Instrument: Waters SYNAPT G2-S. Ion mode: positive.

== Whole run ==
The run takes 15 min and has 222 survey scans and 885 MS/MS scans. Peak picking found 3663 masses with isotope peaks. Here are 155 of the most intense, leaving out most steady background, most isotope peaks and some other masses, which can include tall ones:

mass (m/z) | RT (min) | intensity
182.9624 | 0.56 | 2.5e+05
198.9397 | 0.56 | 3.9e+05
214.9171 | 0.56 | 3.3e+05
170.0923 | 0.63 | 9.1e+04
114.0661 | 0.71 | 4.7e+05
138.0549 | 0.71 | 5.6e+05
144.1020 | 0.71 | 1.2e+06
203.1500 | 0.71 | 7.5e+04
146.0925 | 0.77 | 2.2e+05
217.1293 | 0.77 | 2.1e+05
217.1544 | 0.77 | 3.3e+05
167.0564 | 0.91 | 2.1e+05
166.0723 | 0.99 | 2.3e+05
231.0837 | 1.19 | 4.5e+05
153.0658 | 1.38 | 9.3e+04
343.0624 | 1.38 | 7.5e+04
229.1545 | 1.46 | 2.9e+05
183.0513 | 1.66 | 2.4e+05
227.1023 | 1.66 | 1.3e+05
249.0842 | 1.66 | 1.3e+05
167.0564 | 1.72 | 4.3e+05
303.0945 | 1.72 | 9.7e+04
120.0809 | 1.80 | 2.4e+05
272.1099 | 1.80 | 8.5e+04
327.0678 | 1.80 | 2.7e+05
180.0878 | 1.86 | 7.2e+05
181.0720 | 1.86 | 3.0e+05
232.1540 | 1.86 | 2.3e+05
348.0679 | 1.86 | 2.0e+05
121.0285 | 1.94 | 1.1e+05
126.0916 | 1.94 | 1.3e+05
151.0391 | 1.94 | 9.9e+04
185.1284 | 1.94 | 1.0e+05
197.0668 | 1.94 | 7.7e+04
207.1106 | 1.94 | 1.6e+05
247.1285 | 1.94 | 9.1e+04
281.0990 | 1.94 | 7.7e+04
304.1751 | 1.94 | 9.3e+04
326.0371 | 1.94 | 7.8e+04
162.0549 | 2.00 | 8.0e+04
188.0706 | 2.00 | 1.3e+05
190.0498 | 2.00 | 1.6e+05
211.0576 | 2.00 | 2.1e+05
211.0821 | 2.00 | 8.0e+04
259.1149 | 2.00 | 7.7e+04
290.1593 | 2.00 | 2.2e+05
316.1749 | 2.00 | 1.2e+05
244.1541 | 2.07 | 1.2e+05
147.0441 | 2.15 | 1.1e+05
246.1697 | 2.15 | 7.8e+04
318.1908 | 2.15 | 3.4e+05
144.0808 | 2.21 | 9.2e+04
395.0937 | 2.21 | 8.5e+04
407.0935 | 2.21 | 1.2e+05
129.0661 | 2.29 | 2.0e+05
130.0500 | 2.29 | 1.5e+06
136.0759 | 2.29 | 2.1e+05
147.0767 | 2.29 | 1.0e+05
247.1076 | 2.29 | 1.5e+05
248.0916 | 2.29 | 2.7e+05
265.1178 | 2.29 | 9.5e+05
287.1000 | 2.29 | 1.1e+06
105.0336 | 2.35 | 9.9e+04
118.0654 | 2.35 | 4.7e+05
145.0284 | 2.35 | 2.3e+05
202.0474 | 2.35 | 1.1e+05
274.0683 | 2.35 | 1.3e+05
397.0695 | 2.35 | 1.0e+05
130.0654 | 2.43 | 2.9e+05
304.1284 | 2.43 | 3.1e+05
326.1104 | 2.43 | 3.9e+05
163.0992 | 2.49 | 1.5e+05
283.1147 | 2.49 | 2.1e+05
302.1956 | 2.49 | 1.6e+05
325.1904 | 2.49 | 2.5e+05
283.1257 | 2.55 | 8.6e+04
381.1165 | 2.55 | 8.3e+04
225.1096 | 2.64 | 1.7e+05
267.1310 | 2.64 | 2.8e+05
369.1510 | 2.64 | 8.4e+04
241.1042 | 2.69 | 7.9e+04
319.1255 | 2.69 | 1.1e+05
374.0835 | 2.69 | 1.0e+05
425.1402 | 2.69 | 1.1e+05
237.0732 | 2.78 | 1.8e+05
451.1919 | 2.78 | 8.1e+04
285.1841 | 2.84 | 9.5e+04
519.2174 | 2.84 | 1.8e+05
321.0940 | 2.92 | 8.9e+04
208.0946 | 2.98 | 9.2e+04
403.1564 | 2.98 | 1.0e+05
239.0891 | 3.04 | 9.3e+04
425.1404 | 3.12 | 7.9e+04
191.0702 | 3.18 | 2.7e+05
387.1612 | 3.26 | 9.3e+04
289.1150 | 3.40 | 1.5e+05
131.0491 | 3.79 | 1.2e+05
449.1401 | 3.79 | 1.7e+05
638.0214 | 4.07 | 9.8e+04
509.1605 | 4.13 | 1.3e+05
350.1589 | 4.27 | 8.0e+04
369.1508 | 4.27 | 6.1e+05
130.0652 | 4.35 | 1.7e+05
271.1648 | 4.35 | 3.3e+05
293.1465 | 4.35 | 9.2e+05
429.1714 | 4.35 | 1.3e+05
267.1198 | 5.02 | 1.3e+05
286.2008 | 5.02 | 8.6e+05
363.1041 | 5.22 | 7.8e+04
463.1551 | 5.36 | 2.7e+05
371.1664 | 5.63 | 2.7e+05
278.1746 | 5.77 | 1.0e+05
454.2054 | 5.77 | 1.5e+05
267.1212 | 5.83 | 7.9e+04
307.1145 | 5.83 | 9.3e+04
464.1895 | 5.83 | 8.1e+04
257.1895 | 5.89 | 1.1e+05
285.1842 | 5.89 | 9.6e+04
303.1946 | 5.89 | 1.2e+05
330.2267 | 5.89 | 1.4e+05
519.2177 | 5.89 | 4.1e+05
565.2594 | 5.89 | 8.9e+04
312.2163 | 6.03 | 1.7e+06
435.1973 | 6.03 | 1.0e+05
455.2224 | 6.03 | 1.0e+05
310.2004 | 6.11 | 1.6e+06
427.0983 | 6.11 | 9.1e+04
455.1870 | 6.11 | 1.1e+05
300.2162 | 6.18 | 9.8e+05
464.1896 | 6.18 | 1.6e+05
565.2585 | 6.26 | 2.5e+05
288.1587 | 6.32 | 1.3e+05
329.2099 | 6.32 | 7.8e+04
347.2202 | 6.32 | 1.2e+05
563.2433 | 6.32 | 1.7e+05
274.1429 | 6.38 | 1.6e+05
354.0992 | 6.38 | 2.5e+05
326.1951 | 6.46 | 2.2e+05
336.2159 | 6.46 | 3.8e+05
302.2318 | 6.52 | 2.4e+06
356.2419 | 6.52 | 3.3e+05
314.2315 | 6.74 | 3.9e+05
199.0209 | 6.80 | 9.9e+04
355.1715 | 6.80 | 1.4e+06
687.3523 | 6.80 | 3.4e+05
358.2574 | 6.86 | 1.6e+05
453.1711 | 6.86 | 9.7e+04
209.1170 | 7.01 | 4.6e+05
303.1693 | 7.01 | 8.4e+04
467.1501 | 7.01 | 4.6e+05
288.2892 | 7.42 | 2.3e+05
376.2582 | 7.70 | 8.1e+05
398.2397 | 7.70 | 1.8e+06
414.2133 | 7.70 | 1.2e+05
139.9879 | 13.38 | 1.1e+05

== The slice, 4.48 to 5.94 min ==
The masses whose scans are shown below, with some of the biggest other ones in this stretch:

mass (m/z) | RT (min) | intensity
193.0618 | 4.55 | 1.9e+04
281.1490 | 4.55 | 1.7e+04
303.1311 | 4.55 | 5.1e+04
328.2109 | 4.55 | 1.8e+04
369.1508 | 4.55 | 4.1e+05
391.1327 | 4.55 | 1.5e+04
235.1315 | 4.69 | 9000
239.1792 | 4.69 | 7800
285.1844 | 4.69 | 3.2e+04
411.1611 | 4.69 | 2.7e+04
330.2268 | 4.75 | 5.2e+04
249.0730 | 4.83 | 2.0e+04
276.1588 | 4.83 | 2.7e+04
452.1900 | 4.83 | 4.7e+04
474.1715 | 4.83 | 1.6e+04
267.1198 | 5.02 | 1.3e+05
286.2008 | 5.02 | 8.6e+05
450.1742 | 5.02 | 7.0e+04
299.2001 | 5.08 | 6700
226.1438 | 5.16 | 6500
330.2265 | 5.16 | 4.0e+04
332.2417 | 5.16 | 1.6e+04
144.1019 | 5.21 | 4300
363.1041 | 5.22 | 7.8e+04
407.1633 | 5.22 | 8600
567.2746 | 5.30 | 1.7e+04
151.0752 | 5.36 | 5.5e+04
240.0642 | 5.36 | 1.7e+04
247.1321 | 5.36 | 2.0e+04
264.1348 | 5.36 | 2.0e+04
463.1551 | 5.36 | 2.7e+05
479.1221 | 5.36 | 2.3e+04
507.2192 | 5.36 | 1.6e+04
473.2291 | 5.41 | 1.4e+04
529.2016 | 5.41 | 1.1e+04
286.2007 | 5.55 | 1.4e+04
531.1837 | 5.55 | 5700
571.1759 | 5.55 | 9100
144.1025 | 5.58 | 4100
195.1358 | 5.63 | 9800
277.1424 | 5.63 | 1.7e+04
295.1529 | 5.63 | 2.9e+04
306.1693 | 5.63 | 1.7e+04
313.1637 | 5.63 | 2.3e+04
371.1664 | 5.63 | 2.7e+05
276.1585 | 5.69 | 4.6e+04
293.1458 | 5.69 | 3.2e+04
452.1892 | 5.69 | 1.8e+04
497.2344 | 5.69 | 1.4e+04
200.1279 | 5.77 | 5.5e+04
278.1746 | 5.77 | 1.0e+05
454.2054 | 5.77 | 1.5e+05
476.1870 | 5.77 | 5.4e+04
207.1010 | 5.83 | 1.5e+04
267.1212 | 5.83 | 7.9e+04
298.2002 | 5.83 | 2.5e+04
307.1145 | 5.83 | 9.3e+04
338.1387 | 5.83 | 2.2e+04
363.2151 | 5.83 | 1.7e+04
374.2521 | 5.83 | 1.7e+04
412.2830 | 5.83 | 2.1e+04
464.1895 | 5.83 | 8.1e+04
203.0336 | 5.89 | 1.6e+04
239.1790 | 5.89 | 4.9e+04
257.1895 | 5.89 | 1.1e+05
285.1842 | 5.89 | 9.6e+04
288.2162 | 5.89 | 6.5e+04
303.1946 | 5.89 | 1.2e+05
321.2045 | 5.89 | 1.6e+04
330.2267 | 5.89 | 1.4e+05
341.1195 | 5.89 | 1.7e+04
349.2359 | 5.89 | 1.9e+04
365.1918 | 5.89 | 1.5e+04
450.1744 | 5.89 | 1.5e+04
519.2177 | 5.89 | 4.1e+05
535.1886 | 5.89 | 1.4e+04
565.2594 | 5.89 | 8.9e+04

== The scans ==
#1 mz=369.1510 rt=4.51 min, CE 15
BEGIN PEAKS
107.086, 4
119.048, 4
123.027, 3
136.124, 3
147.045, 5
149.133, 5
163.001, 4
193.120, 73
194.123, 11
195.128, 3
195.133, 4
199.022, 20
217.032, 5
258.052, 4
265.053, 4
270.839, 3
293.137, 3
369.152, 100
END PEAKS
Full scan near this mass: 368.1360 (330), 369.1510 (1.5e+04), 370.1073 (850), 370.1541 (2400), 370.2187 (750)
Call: Assigned product ions: 217.032 C6H10NaO7+, 193.120 C10H18NaO2+, 149.133 C11H17+, 147.045 C9H7O2+. Ion formula probably C16H26NaO8+.

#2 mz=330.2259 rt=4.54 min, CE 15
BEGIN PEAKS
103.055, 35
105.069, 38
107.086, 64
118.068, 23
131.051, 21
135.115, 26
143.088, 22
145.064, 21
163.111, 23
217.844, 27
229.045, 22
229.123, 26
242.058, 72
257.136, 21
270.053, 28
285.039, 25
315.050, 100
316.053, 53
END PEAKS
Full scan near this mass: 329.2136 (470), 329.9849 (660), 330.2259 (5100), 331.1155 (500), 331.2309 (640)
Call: Ion formula probably C17H32NO5+. This scan alone may not settle the call. Some main peaks are unassigned, so the spectrum may be mixed.

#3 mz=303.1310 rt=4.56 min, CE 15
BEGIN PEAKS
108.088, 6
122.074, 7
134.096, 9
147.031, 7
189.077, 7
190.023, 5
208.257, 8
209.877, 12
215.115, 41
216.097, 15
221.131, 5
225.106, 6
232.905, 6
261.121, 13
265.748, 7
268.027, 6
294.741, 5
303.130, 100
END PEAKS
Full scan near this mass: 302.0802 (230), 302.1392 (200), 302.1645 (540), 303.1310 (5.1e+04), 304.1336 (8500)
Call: Ion formula probably C14H20N2NaO4+. Another ion of the same compound would help confirm this.

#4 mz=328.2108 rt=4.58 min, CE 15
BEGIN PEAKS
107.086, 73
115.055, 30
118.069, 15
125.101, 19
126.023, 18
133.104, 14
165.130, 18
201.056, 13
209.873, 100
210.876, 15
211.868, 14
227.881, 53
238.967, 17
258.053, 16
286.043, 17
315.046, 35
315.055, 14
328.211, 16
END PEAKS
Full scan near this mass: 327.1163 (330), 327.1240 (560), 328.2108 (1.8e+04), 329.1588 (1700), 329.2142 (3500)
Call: Ion formula probably C17H30NO5+. The call may need more than this one scan. Some main peaks are unassigned, so the spectrum may be mixed.

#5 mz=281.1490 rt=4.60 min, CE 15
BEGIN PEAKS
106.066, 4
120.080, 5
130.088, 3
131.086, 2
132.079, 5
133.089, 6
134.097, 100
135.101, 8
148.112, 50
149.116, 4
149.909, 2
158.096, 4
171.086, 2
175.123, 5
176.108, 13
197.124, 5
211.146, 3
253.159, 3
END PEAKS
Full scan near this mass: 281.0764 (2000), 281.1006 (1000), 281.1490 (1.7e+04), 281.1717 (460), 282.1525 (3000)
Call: Fragment formulas: 176.108 C11H14NO+, 175.123 C11H15N2+, 148.112 C10H14N+, 134.097 C9H12N+. Ion C14H21N2O4+, likely [M+H]+ of C14H20N2O4; structure open.
Chance of each structure for C14H20N2O4 [M+H]+: CC(=O)NC(CCCCn1c(C)ccc1C=O)C(=O)O (in silico): 17%; none of these: 83%

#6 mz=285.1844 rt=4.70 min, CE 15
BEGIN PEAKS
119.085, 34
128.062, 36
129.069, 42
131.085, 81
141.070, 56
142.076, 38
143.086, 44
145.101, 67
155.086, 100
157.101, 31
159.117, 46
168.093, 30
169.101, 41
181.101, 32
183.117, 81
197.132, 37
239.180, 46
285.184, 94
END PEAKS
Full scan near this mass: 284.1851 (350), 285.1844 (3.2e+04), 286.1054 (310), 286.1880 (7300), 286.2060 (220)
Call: Assigned ions: 183.117 C14H15+, 155.086 C12H11+, 131.085 C10H11+. Ion formula C19H25O2+; adduct and structure open.

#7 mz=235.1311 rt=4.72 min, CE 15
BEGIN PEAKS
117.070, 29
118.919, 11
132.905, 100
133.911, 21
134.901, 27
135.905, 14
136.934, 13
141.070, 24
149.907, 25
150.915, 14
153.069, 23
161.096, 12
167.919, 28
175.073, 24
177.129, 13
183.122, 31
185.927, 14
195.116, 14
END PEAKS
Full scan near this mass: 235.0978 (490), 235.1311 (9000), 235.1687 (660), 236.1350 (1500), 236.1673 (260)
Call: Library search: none. No confident formula. Fragments with one fitting formula: 117.070 C9H9+.

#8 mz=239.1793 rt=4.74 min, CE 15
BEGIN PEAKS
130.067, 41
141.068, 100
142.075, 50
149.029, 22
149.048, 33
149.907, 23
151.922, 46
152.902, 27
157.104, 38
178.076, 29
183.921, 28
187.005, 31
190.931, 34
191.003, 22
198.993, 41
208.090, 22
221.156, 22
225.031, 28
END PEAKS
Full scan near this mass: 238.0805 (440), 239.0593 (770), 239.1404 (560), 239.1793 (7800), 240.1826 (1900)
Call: Ion formula probably C18H23+. This scan alone may not settle the call. Some main peaks are unassigned, so the spectrum may be mixed.

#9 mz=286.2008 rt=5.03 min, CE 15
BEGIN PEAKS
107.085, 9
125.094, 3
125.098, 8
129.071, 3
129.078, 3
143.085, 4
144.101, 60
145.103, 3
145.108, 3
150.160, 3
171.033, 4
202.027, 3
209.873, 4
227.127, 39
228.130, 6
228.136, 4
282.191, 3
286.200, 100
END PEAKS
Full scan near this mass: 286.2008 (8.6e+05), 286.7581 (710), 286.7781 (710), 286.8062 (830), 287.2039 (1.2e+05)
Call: Fragments: 227.127 C12H19O4+, 144.101 C7H14NO2+. Ion formula C15H28NO4+; adduct and structure open. Class: Fatty Acyls.

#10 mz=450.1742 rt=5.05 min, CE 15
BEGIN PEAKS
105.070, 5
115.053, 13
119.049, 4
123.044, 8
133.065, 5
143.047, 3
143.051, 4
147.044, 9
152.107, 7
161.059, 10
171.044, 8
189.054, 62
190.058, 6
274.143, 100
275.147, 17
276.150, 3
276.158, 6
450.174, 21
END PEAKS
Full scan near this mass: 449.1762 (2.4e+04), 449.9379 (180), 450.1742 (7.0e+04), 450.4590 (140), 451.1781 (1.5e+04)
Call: Fragment formulas: 274.143 C16H20NO3+, 189.054 C11H9O3+, 161.059 C10H9O2+, 147.044 C9H7O2+, 123.044 C7H7O2+, 115.053 C9H7+. Ion C22H28NO9+, likely [M+H]+ of C22H27NO9; structure open. Class: Organooxygen compounds.
Chance of each structure for C22H27NO9 [M+H]+: O=C(O)C1OC(Oc2cc(C=CC=CC(=O)N3CCCCC3)ccc2O)C(O)C(O)C1O: 17%; O=C(O)C1OC(Oc2ccc(C=CC=CC(=O)N3CCCCC3)cc2O)C(O)C(O)C1O (in silico): 6%; none of these: 77%

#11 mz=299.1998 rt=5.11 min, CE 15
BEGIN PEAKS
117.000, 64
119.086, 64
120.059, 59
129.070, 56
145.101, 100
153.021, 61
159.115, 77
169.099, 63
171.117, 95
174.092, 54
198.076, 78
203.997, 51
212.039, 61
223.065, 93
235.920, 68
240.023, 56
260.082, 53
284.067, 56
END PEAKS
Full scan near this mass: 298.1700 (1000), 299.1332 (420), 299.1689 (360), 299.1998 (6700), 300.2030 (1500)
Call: Fragments: 171.117 C13H15+, 145.101 C11H13+. Ion formula probably C20H27O2+. Some main peaks are unassigned, so the spectrum may be mixed.

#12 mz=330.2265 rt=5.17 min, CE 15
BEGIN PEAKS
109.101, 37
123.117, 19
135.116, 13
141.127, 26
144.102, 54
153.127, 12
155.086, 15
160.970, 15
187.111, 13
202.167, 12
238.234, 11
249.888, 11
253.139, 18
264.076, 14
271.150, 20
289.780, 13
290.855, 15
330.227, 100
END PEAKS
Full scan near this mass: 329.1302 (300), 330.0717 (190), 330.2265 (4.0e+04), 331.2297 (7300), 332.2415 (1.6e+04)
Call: Fragment formulas: 144.102 C7H14NO2+, 141.127 C9H17O+, 109.101 C8H13+. Ion formula probably C17H32NO5+.

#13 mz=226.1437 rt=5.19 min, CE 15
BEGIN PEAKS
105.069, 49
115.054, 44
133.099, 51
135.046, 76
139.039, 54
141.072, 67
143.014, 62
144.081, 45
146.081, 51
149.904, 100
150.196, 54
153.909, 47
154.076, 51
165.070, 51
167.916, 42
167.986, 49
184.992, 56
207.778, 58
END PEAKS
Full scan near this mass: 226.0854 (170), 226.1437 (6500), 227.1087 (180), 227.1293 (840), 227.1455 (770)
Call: Assigned ions: 146.081 C6H12NO3+, 144.081 C10H10N+, 139.039 C7H7O3+, 115.054 C9H7+, 105.069 C8H9+. Ion formula probably C12H20NO3+. Some main peaks are unassigned, so the spectrum may be mixed.

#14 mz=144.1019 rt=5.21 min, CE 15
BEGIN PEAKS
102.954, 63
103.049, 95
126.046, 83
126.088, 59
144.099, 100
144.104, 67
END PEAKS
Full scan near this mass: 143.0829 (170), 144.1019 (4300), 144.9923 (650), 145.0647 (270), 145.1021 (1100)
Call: Ion formula C7H14NO2+; adduct and structure open. Some main peaks are unassigned, so the spectrum may be mixed.

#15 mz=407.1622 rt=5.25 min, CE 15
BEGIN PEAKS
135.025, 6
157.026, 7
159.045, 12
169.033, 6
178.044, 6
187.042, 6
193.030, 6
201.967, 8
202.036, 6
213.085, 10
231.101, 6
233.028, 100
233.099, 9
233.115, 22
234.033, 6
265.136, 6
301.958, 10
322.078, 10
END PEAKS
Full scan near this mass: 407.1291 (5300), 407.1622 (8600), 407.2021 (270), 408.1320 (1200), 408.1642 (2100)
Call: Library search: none. No confident formula.

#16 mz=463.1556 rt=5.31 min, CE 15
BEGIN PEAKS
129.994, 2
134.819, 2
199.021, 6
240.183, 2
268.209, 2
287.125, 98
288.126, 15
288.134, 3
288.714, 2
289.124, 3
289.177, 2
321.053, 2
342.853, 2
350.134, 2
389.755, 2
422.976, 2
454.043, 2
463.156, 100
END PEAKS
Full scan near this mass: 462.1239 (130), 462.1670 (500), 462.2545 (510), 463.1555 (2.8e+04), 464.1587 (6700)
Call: Ion formula probably C21H28NaO10+. This scan alone may not settle the call.

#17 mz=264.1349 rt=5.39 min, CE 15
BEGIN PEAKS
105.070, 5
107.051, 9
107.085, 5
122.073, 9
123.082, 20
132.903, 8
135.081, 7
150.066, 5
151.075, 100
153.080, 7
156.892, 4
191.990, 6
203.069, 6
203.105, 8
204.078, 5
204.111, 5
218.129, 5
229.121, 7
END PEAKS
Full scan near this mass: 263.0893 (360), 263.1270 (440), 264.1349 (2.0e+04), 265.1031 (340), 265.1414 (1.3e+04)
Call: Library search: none. Candidate ion formulas, none certain: C13H18N3O3+, score 0.62. The first would be C13H17N3O3 as [M+H]+. If C13H18N3O3+: peaks explained: 151.075 C9H11O2+, 123.082 C8H11O+, 107.051 C7H7O+.

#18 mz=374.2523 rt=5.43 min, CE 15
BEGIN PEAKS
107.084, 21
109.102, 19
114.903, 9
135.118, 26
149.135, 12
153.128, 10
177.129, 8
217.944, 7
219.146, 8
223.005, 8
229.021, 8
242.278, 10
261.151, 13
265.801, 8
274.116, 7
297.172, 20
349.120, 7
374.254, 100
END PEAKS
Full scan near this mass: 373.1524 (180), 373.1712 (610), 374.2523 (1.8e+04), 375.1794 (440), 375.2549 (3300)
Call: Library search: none. No confident formula. Fragments with one fitting formula: 135.118 C10H15+, 109.102 C8H13+.

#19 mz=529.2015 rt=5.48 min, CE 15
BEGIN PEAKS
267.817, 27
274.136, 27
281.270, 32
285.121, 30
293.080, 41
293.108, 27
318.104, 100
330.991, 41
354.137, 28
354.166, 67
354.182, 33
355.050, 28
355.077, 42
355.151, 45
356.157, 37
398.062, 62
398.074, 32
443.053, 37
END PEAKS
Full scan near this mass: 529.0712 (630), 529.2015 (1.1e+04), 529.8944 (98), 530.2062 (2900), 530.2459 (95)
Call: Ion formula probably C26H34NaO10+. This scan alone may not settle the call. Some main peaks are unassigned, so the spectrum may be mixed.

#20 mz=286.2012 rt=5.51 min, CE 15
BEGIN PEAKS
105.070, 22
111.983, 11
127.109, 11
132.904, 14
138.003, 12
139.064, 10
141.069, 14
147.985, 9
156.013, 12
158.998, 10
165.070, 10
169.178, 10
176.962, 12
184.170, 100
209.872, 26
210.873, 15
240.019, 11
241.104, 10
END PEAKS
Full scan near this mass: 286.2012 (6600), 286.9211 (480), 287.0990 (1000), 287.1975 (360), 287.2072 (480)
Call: Ion formula probably C15H28NO4+. This scan alone may not settle the call. Some main peaks are unassigned, so the spectrum may be mixed.

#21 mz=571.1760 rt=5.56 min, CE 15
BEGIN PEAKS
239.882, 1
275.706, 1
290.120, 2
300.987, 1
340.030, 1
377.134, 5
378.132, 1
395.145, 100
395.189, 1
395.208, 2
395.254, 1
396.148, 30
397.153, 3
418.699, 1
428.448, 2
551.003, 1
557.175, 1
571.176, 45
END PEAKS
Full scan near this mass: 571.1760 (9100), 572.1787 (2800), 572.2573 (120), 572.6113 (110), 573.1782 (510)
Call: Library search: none. Candidate ion formulas, none certain: C24H31N2O14+, score 0.23. Precursor loses C6H8O6 to 395.145.

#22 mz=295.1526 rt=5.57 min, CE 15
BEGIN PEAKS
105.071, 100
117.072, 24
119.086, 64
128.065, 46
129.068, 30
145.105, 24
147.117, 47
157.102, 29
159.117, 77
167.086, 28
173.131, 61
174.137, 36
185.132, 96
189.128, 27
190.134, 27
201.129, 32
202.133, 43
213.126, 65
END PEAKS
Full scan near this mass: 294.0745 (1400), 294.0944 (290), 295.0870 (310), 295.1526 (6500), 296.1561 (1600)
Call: Assigned ions: 213.126 C15H17O+, 185.132 C14H17+, 159.117 C12H15+, 105.071 C8H9+. Ion C16H23O5+, likely [M+H]+ of C16H22O5; structure open.

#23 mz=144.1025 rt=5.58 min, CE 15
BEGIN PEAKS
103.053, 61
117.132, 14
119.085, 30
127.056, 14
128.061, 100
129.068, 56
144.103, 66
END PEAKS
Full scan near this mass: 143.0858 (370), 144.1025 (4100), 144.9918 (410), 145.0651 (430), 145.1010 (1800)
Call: Ion formula C7H14NO2+; adduct and structure open. This scan alone may not settle the call. Some main peaks are unassigned, so the spectrum may be mixed.

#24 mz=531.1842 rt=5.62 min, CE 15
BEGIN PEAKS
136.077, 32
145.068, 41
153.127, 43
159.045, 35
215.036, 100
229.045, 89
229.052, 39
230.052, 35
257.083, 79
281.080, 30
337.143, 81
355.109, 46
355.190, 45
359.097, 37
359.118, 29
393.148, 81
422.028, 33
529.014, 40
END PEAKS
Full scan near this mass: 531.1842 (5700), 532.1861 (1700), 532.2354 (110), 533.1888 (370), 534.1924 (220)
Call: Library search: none. No confident formula. Fragments with one fitting formula: 136.077 C8H10NO+. Commonly read as 136.077 (tyrosine immonium), though other structures fit.

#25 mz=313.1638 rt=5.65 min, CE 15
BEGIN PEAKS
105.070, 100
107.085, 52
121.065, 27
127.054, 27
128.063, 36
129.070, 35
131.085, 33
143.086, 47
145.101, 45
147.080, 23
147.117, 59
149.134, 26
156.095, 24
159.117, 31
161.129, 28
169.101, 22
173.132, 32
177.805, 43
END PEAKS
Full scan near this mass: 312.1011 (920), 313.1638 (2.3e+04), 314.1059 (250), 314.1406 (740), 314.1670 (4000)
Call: Assigned product ions: 147.117 C11H15+, 143.086 C11H11+, 107.085 C8H11+, 105.070 C8H9+. Ion formula probably C16H25O6+.

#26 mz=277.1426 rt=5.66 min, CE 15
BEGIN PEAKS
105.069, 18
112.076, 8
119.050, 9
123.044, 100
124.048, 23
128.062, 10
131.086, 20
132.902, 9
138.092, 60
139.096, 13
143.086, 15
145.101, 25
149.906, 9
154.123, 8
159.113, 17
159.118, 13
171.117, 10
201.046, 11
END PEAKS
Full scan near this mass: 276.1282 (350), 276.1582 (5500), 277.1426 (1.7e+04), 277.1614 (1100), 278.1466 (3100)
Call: Elutes with scan 22, and together they fit one molecule, C16H22O5, as [M+H]+ there and [M+H-H2O]+ here. So this ion is probably C16H21O4+.

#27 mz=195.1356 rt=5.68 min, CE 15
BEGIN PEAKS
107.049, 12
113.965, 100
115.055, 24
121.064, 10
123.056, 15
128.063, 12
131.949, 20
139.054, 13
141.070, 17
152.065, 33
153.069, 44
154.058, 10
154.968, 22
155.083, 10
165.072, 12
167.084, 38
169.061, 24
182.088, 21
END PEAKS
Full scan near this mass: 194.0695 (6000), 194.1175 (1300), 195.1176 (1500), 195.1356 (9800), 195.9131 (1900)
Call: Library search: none. No confident formula.

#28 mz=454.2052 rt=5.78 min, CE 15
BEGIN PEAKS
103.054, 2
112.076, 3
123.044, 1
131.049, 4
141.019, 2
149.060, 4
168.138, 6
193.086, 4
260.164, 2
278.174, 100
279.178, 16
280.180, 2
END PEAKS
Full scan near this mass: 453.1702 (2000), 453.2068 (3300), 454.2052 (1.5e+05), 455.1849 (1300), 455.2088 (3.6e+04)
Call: Fragments: 278.174 C16H24NO3+, 168.138 C10H18NO+. Ion C22H32NO9+, likely [M+H]+ of C22H31NO9; structure open. Class: Organooxygen compounds.
Chance of each structure for C22H31NO9 [M+H]+: O=C(O)C1OC(Oc2cc(CCCCC(=O)N3CCCCC3)ccc2O)C(O)C(O)C1O (in silico): 8%; O=C(O)C1OC(Oc2ccc(CCCCC(=O)N3CCCCC3)cc2O)C(O)C(O)C1O (in silico): 8%; none of these: 84%

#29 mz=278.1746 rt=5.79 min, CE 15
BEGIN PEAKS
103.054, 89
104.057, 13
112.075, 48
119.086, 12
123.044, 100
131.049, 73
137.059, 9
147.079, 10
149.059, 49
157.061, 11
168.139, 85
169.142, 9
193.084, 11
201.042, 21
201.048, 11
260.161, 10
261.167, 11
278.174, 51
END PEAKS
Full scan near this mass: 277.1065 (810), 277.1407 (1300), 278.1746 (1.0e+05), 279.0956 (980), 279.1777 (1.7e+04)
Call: Comes out with scan 28, whose fragments include this mass, so it may be a piece formed before the scan. From this scan alone: Peaks explained: 168.139 C10H18NO+, 131.049 C9H7O+, 123.044 C7H7O2+, 103.054 C8H7+. Ion formula probably C16H24NO3+.

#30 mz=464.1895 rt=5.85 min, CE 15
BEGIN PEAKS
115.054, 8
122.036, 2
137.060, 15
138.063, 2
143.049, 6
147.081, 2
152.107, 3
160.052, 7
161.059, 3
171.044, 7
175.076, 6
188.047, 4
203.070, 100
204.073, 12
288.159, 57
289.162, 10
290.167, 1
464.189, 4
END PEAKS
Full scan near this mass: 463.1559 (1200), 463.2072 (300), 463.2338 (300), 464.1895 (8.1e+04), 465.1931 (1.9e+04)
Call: Assigned ions: 288.159 C17H22NO3+, 203.070 C12H11O3+, 171.044 C11H7O2+, 143.049 C10H7O+, 137.060 C8H9O2+, 115.054 C9H7+. Ion C23H30NO9+, likely [M+H]+ of C23H29NO9; structure open.
Chance of each structure for C23H29NO9 [M+H]+: COc1cc(C=CC=CC(=O)N2CCCCC2)ccc1OC1OC(C(=O)O)C(O)C(O)C1O (in silico): 21%; COc1ccc(C=CC=CC(=O)N2CCCCC2)cc1OC1OC(C(=O)O)C(O)C(O)C1O (in silico): 3%; none of these: 76%

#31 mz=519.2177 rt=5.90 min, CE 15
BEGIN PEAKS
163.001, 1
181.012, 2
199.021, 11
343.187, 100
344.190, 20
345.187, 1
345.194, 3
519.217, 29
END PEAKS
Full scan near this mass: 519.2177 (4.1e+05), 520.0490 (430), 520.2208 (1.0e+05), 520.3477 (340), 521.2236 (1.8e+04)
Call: Assigned product ions: 343.187 C19H28NaO4+, 199.021 C6H8NaO6+. Ion C25H36NaO10+, likely [M+Na]+ of C25H36O10; structure open.

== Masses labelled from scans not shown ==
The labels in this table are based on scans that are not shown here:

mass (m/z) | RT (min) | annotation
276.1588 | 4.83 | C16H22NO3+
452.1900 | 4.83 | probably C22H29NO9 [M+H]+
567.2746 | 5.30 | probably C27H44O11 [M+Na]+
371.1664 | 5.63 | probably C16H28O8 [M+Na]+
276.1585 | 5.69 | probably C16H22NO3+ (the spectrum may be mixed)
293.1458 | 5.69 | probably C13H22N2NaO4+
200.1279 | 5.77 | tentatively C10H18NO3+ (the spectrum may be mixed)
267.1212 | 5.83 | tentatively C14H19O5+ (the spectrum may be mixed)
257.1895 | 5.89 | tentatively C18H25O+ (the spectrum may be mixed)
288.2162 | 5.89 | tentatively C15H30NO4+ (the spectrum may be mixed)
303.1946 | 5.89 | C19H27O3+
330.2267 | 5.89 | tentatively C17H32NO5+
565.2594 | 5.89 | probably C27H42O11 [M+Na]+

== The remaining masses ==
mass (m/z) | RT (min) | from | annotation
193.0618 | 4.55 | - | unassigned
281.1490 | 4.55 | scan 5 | probably C14H20N2O4 [M+H]+
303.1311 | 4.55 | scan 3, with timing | probably [M+Na]+ of the molecule that gives 281.1490 (C14H20N2O4)
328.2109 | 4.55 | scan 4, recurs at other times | tentatively C17H30NO5+ (the spectrum may be mixed) (perhaps background, or a peak's tail)
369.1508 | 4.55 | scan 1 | tentatively C16H26NaO8+
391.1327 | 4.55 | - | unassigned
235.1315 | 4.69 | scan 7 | unassigned
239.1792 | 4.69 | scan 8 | tentatively C18H23+ (the spectrum may be mixed)
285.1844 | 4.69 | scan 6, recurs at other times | C19H25O2+ (perhaps background, or a peak's tail)
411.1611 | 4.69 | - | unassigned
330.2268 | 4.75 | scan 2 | tentatively C17H32NO5+ (the spectrum may be mixed)
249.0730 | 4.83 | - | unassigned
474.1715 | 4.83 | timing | probably [M+Na]+ of the molecule that gives 452.1900 (C22H29NO9)
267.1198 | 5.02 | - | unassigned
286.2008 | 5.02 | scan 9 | C15H28NO4+
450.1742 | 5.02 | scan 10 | probably C22H27NO9 [M+H]+
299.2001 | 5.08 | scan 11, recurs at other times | tentatively C20H27O2+ (the spectrum may be mixed) (perhaps background, or a peak's tail)
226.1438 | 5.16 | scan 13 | tentatively C12H20NO3+ (the spectrum may be mixed)
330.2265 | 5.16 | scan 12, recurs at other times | tentatively C17H32NO5+ (perhaps background, or a peak's tail)
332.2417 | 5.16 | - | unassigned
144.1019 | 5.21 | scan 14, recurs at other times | probably C7H14NO2+ (the spectrum may be mixed) (perhaps background, or a peak's tail)
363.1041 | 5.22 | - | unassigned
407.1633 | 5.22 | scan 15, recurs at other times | unassigned (perhaps background, or a peak's tail)
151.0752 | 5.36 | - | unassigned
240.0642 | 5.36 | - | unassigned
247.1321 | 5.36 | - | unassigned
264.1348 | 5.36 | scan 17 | unassigned
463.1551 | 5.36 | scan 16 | tentatively C21H28NaO10+
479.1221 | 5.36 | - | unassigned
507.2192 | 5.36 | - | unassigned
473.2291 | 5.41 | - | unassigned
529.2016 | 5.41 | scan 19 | tentatively C26H34NaO10+ (the spectrum may be mixed)
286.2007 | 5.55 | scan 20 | tentatively C15H28NO4+ (the spectrum may be mixed)
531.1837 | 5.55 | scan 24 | unassigned
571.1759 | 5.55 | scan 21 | unassigned
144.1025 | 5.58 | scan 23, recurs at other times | probably C7H14NO2+ (the spectrum may be mixed) (perhaps background, or a peak's tail)
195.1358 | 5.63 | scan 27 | unassigned
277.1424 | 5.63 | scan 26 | probably C16H22O5 [M+H-H2O]+
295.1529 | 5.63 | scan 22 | probably C16H22O5 [M+H]+
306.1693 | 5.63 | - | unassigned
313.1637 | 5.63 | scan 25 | tentatively C16H25O6+
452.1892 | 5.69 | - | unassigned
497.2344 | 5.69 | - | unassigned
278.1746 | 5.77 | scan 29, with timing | C16H24NO3+, probably an in-source fragment of the molecule that gives 454.2054 (C22H31NO9)
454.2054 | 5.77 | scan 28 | probably C22H31NO9 [M+H]+
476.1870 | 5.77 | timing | probably [M+Na]+ of the molecule that gives 454.2054 (C22H31NO9)
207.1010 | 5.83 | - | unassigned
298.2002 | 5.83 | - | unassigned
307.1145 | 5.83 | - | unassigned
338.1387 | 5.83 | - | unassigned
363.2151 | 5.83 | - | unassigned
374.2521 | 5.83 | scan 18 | unassigned
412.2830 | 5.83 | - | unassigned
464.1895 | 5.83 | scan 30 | probably C23H29NO9 [M+H]+
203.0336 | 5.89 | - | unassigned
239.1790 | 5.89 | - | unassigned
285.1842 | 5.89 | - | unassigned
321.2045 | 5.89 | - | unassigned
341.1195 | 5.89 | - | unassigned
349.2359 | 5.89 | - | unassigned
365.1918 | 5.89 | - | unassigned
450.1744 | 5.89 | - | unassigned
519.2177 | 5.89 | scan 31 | probably C25H36O10 [M+Na]+
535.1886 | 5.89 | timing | probably [M+K]+ of the molecule that gives 519.2177 (C25H36O10)

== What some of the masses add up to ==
- At 4.55 min, 2 masses probably come from one molecule, C14H20N2O4: 281.1490 [M+H]+ and 303.1311 [M+Na]+.
- At 4.83 min, 2 masses probably come from one molecule, C22H29NO9: 452.1900 [M+H]+ and 474.1715 [M+Na]+.
- At 5.77 min, 3 masses probably come from one molecule, C22H31NO9: 454.2054 [M+H]+, 476.1870 [M+Na]+ and 278.1746 fragment.
- At 5.89 min, 2 masses probably come from one molecule, C25H36O10: 519.2177 [M+Na]+ and 535.1886 [M+K]+.